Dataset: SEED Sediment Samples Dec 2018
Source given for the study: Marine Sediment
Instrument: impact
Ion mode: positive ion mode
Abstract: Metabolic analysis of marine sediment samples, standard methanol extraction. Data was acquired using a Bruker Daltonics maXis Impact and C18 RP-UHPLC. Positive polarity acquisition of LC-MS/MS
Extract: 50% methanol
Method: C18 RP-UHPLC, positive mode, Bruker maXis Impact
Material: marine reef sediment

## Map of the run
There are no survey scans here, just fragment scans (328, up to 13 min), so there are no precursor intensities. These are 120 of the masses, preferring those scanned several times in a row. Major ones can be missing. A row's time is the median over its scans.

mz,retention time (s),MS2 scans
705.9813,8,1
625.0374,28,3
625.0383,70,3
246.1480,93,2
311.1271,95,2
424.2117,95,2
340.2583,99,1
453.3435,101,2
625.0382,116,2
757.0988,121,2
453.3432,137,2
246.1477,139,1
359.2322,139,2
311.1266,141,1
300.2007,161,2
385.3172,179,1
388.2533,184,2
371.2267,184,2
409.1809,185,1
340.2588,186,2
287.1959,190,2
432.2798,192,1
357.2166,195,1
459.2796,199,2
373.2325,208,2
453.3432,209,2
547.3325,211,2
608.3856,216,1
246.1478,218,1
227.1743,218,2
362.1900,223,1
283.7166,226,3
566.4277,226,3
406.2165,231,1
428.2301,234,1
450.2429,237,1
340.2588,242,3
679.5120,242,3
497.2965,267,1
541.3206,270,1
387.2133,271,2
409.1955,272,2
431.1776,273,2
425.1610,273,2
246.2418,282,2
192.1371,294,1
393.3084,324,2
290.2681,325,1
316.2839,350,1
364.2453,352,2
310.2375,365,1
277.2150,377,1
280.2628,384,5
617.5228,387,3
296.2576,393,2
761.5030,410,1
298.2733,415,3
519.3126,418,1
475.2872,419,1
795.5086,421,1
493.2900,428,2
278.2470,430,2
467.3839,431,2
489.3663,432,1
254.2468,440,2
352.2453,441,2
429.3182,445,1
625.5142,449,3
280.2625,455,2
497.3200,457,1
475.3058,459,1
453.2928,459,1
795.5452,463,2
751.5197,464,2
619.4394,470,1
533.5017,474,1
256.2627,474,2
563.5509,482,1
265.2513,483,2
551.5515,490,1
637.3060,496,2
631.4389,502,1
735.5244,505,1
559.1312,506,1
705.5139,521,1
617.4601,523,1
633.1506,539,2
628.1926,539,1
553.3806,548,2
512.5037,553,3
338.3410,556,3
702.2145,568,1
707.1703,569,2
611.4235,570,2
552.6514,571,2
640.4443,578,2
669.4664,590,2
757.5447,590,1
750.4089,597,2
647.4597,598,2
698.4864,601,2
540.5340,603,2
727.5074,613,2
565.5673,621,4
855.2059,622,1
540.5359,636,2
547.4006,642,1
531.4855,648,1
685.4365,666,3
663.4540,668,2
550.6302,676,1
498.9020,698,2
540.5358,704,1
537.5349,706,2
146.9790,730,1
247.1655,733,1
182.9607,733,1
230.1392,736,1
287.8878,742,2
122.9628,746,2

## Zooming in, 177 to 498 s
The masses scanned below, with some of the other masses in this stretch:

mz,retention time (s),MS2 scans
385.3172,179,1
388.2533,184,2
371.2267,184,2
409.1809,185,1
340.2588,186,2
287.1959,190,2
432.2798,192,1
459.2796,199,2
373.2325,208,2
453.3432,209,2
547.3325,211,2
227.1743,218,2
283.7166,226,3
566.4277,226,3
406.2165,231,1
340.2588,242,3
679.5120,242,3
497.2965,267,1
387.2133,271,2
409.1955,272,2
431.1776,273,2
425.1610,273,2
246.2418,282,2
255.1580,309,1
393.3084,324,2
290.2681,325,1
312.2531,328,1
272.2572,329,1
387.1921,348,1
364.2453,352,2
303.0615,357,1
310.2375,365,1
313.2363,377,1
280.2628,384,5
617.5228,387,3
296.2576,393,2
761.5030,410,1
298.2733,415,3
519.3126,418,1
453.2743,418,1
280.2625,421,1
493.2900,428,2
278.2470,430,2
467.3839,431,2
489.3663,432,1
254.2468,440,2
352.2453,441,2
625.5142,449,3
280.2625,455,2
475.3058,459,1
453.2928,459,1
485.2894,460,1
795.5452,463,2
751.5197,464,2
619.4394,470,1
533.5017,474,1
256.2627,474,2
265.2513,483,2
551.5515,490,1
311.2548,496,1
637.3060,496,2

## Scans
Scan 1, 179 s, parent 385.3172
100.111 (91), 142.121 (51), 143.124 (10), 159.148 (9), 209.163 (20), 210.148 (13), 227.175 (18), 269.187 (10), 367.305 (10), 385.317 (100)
Formula candidates: C20H41N4O3+, score 0.72. The first would be C20H40N4O3 as [M+H]+. If C20H41N4O3+: assigned ions: 142.121 C8H16NO+, 100.111 C6H14N+.

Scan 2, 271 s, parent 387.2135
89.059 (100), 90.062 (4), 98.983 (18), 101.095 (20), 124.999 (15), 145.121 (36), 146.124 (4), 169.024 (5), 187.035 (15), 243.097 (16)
Assigned product ions: 145.121 C8H17O2+, 89.059 C4H9O2+. [M+H]+ of C16H35O8P, probably bis[2-(2-butoxyethoxy)ethyl] hydrogen phosphate, CCCCOCCOCCOP(=O)(O)OCCOCCOCCCC. Likely class: Organic phosphoric acids and derivatives.
Chance of each structure for C16H35O8P [M+H]+:
  bis[2-(2-butoxyethoxy)ethyl] hydrogen phosphate, CCCCOCCOCCOP(=O)(O)OCCOCCOCCCC (70%)
  other (30%)

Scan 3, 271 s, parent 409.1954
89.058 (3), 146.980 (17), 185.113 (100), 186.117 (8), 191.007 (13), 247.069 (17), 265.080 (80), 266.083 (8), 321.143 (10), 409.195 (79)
Elutes with scan 2, and together they fit one molecule, C16H35O8P, as [M+H]+ there and [M+Na]+ here. Fragment formulas: 265.080 C8H19NaO6P+, 185.113 C8H18NaO3+, 146.980 C2H5NaO4P+. [M+Na]+ of C16H35O8P; best candidate, uncertain: bis[2-(2-butoxyethoxy)ethyl] hydrogen phosphate, CCCCOCCOCCOP(=O)(O)OCCOCCOCCCC. Likely class: Organic phosphoric acids and derivatives.
Chance of each structure for C16H35O8P [M+Na]+:
  bis[2-(2-butoxyethoxy)ethyl] hydrogen phosphate, CCCCOCCOCCOP(=O)(O)OCCOCCOCCCC (69%)
  other (31%)

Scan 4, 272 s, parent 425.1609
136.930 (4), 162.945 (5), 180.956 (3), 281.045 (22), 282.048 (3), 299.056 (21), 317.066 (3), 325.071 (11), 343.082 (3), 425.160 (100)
Reads as metal adduct ion.

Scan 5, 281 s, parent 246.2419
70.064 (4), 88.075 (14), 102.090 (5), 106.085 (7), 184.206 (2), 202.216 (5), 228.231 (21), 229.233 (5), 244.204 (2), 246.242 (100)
Composition C14H32NO2+; not identified further.

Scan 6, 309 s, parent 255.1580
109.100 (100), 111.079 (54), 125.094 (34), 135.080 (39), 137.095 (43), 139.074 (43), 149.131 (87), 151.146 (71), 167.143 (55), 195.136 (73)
Precursor loses C6H10O4 to 109.100. Ion C14H23O4+, likely [M+H]+ of C14H22O4; structure open.

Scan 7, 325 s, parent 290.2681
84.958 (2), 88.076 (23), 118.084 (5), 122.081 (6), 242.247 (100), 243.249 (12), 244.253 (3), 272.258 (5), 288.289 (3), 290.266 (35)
Ion C16H36NO3+, likely [M+H]+ of C16H35NO3; structure open.

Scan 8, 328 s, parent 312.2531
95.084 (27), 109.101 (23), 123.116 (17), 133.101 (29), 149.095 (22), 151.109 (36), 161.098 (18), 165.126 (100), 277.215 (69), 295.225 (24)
Precursor loses NH3 to 295.225. Ion formula probably C18H34NO3+.

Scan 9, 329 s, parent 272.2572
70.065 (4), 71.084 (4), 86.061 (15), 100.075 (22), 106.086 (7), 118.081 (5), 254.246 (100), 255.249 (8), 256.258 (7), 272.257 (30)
Ion C16H34NO2+, likely [M+H]+ of C16H33NO2; structure open.
Chance of each structure for C16H33NO2 [M+H]+:
  CCCCCCCCCCCCN1CCOC(O)C1 (in silico) (11%)
  other (89%)

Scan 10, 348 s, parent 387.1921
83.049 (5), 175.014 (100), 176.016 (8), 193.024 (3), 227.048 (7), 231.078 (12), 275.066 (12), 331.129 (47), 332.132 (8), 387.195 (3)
Ion formula probably C21H27N2O5+. This scan alone may not settle the call.

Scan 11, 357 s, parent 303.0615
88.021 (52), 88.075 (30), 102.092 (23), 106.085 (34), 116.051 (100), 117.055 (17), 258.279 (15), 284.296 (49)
Low-mass fragments fit 88.075 C4H10NO+.

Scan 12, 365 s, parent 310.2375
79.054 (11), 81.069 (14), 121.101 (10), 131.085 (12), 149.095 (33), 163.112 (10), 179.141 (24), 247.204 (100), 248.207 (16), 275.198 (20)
Precursor loses H2O + NH3 to 275.198. Composition C18H32NO3+; not identified further.

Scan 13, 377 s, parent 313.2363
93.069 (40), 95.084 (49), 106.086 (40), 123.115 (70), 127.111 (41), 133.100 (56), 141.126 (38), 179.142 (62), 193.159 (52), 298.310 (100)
Ion C18H33O4+, likely [M+H]+ of C18H32O4; structure open. This scan alone may not settle the call.

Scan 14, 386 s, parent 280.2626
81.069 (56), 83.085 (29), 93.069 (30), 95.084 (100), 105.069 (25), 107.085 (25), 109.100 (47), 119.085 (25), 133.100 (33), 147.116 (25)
Composition C18H34NO+; not identified further. Likely class: Fatty Acyls.

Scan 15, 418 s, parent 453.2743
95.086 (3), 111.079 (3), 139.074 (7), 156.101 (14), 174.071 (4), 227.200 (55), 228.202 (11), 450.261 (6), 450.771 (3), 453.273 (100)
Ion formula probably C27H37N2O4+. This scan alone may not settle the call.

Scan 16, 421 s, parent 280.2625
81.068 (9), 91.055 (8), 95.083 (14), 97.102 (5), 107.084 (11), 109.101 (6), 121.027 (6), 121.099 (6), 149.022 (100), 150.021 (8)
Ion formula probably C18H34NO+. This scan alone may not settle the call. Much of the strong signal is not assigned to this ion.

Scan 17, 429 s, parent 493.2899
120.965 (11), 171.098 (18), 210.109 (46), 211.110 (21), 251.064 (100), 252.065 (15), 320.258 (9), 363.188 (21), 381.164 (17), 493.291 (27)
Ion C22H47NaO8P+, likely [M+Na]+ of C22H47O8P; structure open.

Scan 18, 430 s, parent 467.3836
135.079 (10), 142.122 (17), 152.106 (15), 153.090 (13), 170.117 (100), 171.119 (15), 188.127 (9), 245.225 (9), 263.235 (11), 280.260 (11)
Low-mass fragments fit 170.117 C9H16NO2+, 153.090 C9H13O2+, 152.106 C9H14NO+, 142.122 C8H16NO+, 135.079 C9H11O+. Formula candidates: C27H51N2O4+, score 0.48.

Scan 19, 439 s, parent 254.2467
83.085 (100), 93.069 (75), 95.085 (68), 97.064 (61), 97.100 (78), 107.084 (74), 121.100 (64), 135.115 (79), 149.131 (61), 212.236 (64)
Ion C16H32NO+, likely [M+H]+ of C16H31NO; structure open. Likely class: Fatty Acyls.

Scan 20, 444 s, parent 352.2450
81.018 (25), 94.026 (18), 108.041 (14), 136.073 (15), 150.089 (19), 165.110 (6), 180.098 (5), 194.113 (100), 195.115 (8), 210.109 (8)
Fragment formulas: 194.113 C9H17NNaO2+, 150.089 C7H13NNaO+, 136.073 C6H11NNaO+, 94.026 C3H5NNaO+. Ion C18H35NNaO4+, likely [M+Na]+ of C18H35NO4; structure open.
Chance of each structure for C18H35NO4 [M+Na]+:
  CCCCCCCCC1OOC(CCCCCCCC(N)=O)O1 (in silico) (19%)
  other (81%)

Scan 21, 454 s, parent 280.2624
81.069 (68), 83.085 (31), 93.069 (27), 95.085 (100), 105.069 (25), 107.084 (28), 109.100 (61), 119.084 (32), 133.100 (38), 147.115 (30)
Tentatively the lipid FA 18:2 amide (C18H33NO, [M+H]+).

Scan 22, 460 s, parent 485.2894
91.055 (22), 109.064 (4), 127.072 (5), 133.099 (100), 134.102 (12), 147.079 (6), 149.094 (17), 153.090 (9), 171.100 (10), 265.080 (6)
[M+H]+ of C29H40O6, probably CCCc1ccc(C2OC(C(O)CO)C3OC(c4ccc(CCC)cc4)OC(CCC)C3O2)cc1. Likely class: Benzene and substituted derivatives.
Chance of each structure for C29H40O6 [M+H]+:
  CCCc1ccc(C2OC(C(O)CO)C3OC(c4ccc(CCC)cc4)OC(CCC)C3O2)cc1 (73%)
  other (27%)

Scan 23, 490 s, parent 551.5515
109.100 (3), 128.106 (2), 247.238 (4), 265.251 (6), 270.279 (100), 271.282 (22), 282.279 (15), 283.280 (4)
Composition C35H71N2O2+; not identified further. This scan alone may not settle the call.

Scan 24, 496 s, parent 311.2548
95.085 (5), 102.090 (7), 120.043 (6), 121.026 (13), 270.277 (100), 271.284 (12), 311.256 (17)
Low-mass fragments fit 102.090 C5H12NO+, 95.085 C7H11+.

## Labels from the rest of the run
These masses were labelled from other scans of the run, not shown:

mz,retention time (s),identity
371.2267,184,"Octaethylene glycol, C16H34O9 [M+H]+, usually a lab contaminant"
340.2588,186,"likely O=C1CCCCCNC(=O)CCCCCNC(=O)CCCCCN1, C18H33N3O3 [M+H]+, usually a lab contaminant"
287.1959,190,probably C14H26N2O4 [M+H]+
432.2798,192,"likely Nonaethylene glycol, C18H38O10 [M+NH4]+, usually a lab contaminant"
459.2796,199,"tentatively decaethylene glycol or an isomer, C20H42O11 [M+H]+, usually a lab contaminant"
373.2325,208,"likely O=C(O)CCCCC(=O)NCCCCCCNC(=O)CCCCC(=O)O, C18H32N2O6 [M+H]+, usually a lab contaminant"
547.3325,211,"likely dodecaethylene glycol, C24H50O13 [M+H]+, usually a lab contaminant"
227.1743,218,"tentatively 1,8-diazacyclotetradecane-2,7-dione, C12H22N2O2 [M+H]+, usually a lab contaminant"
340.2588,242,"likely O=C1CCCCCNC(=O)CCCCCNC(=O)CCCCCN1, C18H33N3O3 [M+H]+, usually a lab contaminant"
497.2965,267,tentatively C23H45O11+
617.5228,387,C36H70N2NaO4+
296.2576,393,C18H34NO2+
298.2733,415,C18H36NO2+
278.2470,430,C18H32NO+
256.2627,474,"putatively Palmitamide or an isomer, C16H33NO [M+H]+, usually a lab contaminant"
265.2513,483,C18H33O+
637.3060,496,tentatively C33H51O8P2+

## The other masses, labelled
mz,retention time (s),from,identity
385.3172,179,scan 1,unassigned
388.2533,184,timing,"probably [M+NH4]+ of the molecule that gives 371.2267 (Octaethylene glycol), usually a lab contaminant"
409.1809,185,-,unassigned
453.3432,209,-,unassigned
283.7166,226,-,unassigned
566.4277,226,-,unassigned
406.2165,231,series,"likely a PEG-type polymer or detergent, in a series 44.026 Da apart in neutral mass"
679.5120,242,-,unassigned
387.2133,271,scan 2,"likely bis[2-(2-butoxyethoxy)ethyl] hydrogen phosphate, C16H35O8P [M+H]+, usually a lab contaminant"
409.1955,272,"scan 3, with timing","probably [M+Na]+ of the molecule that gives 387.2133 (C16H35O8P), usually a lab contaminant"
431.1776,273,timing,"probably [M+2Na-H]+ of the molecule that gives 387.2133 (C16H35O8P), usually a lab contaminant"
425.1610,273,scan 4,probably a metal adduct ion
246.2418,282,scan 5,probably C14H32NO2+
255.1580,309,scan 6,probably C14H22O4 [M+H]+
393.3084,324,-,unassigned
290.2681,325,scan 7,probably C16H35NO3 [M+H]+
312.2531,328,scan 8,tentatively C18H34NO3+
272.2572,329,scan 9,probably C16H33NO2 [M+H]+
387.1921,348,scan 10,tentatively C21H27N2O5+
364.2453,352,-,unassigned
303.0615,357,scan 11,unassigned
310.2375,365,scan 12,probably C18H32NO3+
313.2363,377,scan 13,probably C18H32O4 [M+H]+
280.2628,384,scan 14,C18H34NO+
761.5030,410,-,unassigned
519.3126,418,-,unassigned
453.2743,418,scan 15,tentatively C27H37N2O4+
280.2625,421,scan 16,tentatively C18H34NO+ (the spectrum may be mixed)
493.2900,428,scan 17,probably C22H47O8P [M+Na]+
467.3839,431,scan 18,unassigned
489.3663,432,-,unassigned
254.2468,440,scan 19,probably C16H31NO [M+H]+
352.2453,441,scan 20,probably C18H35NO4 [M+Na]+
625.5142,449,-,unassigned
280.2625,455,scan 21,"tentatively FA 18:2 amide, C18H33NO [M+H]+"
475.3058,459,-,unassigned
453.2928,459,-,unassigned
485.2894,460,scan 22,"likely CCCc1ccc(C2OC(C(O)CO)C3OC(c4ccc(CCC)cc4)OC(CCC)C3O2)cc1, C29H40O6 [M+H]+"
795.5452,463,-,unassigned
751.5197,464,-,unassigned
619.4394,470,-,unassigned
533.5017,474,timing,"probably [2M+Na]+ of the molecule that gives 256.2627 (putatively Palmitamide or an isomer), usually a lab contaminant"
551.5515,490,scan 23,probably C35H71N2O2+
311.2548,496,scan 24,unassigned

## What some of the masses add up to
- At 184 s, 2 masses probably come from one molecule, Octaethylene glycol (C16H34O9), usually a lab contaminant: 371.2267 [M+H]+ and 388.2533 [M+NH4]+.
- At 271 s, 3 masses probably come from one molecule, likely bis[2-(2-butoxyethoxy)ethyl] hydrogen phosphate (C16H35O8P), usually a lab contaminant: 387.2133 [M+H]+, 409.1955 [M+Na]+ and 431.1776 [M+2Na-H]+.
- At 474 s, 2 masses probably come from one molecule, putatively Palmitamide or an isomer (C16H33NO), usually a lab contaminant: 256.2627 [M+H]+ and 533.5017 [2M+Na]+.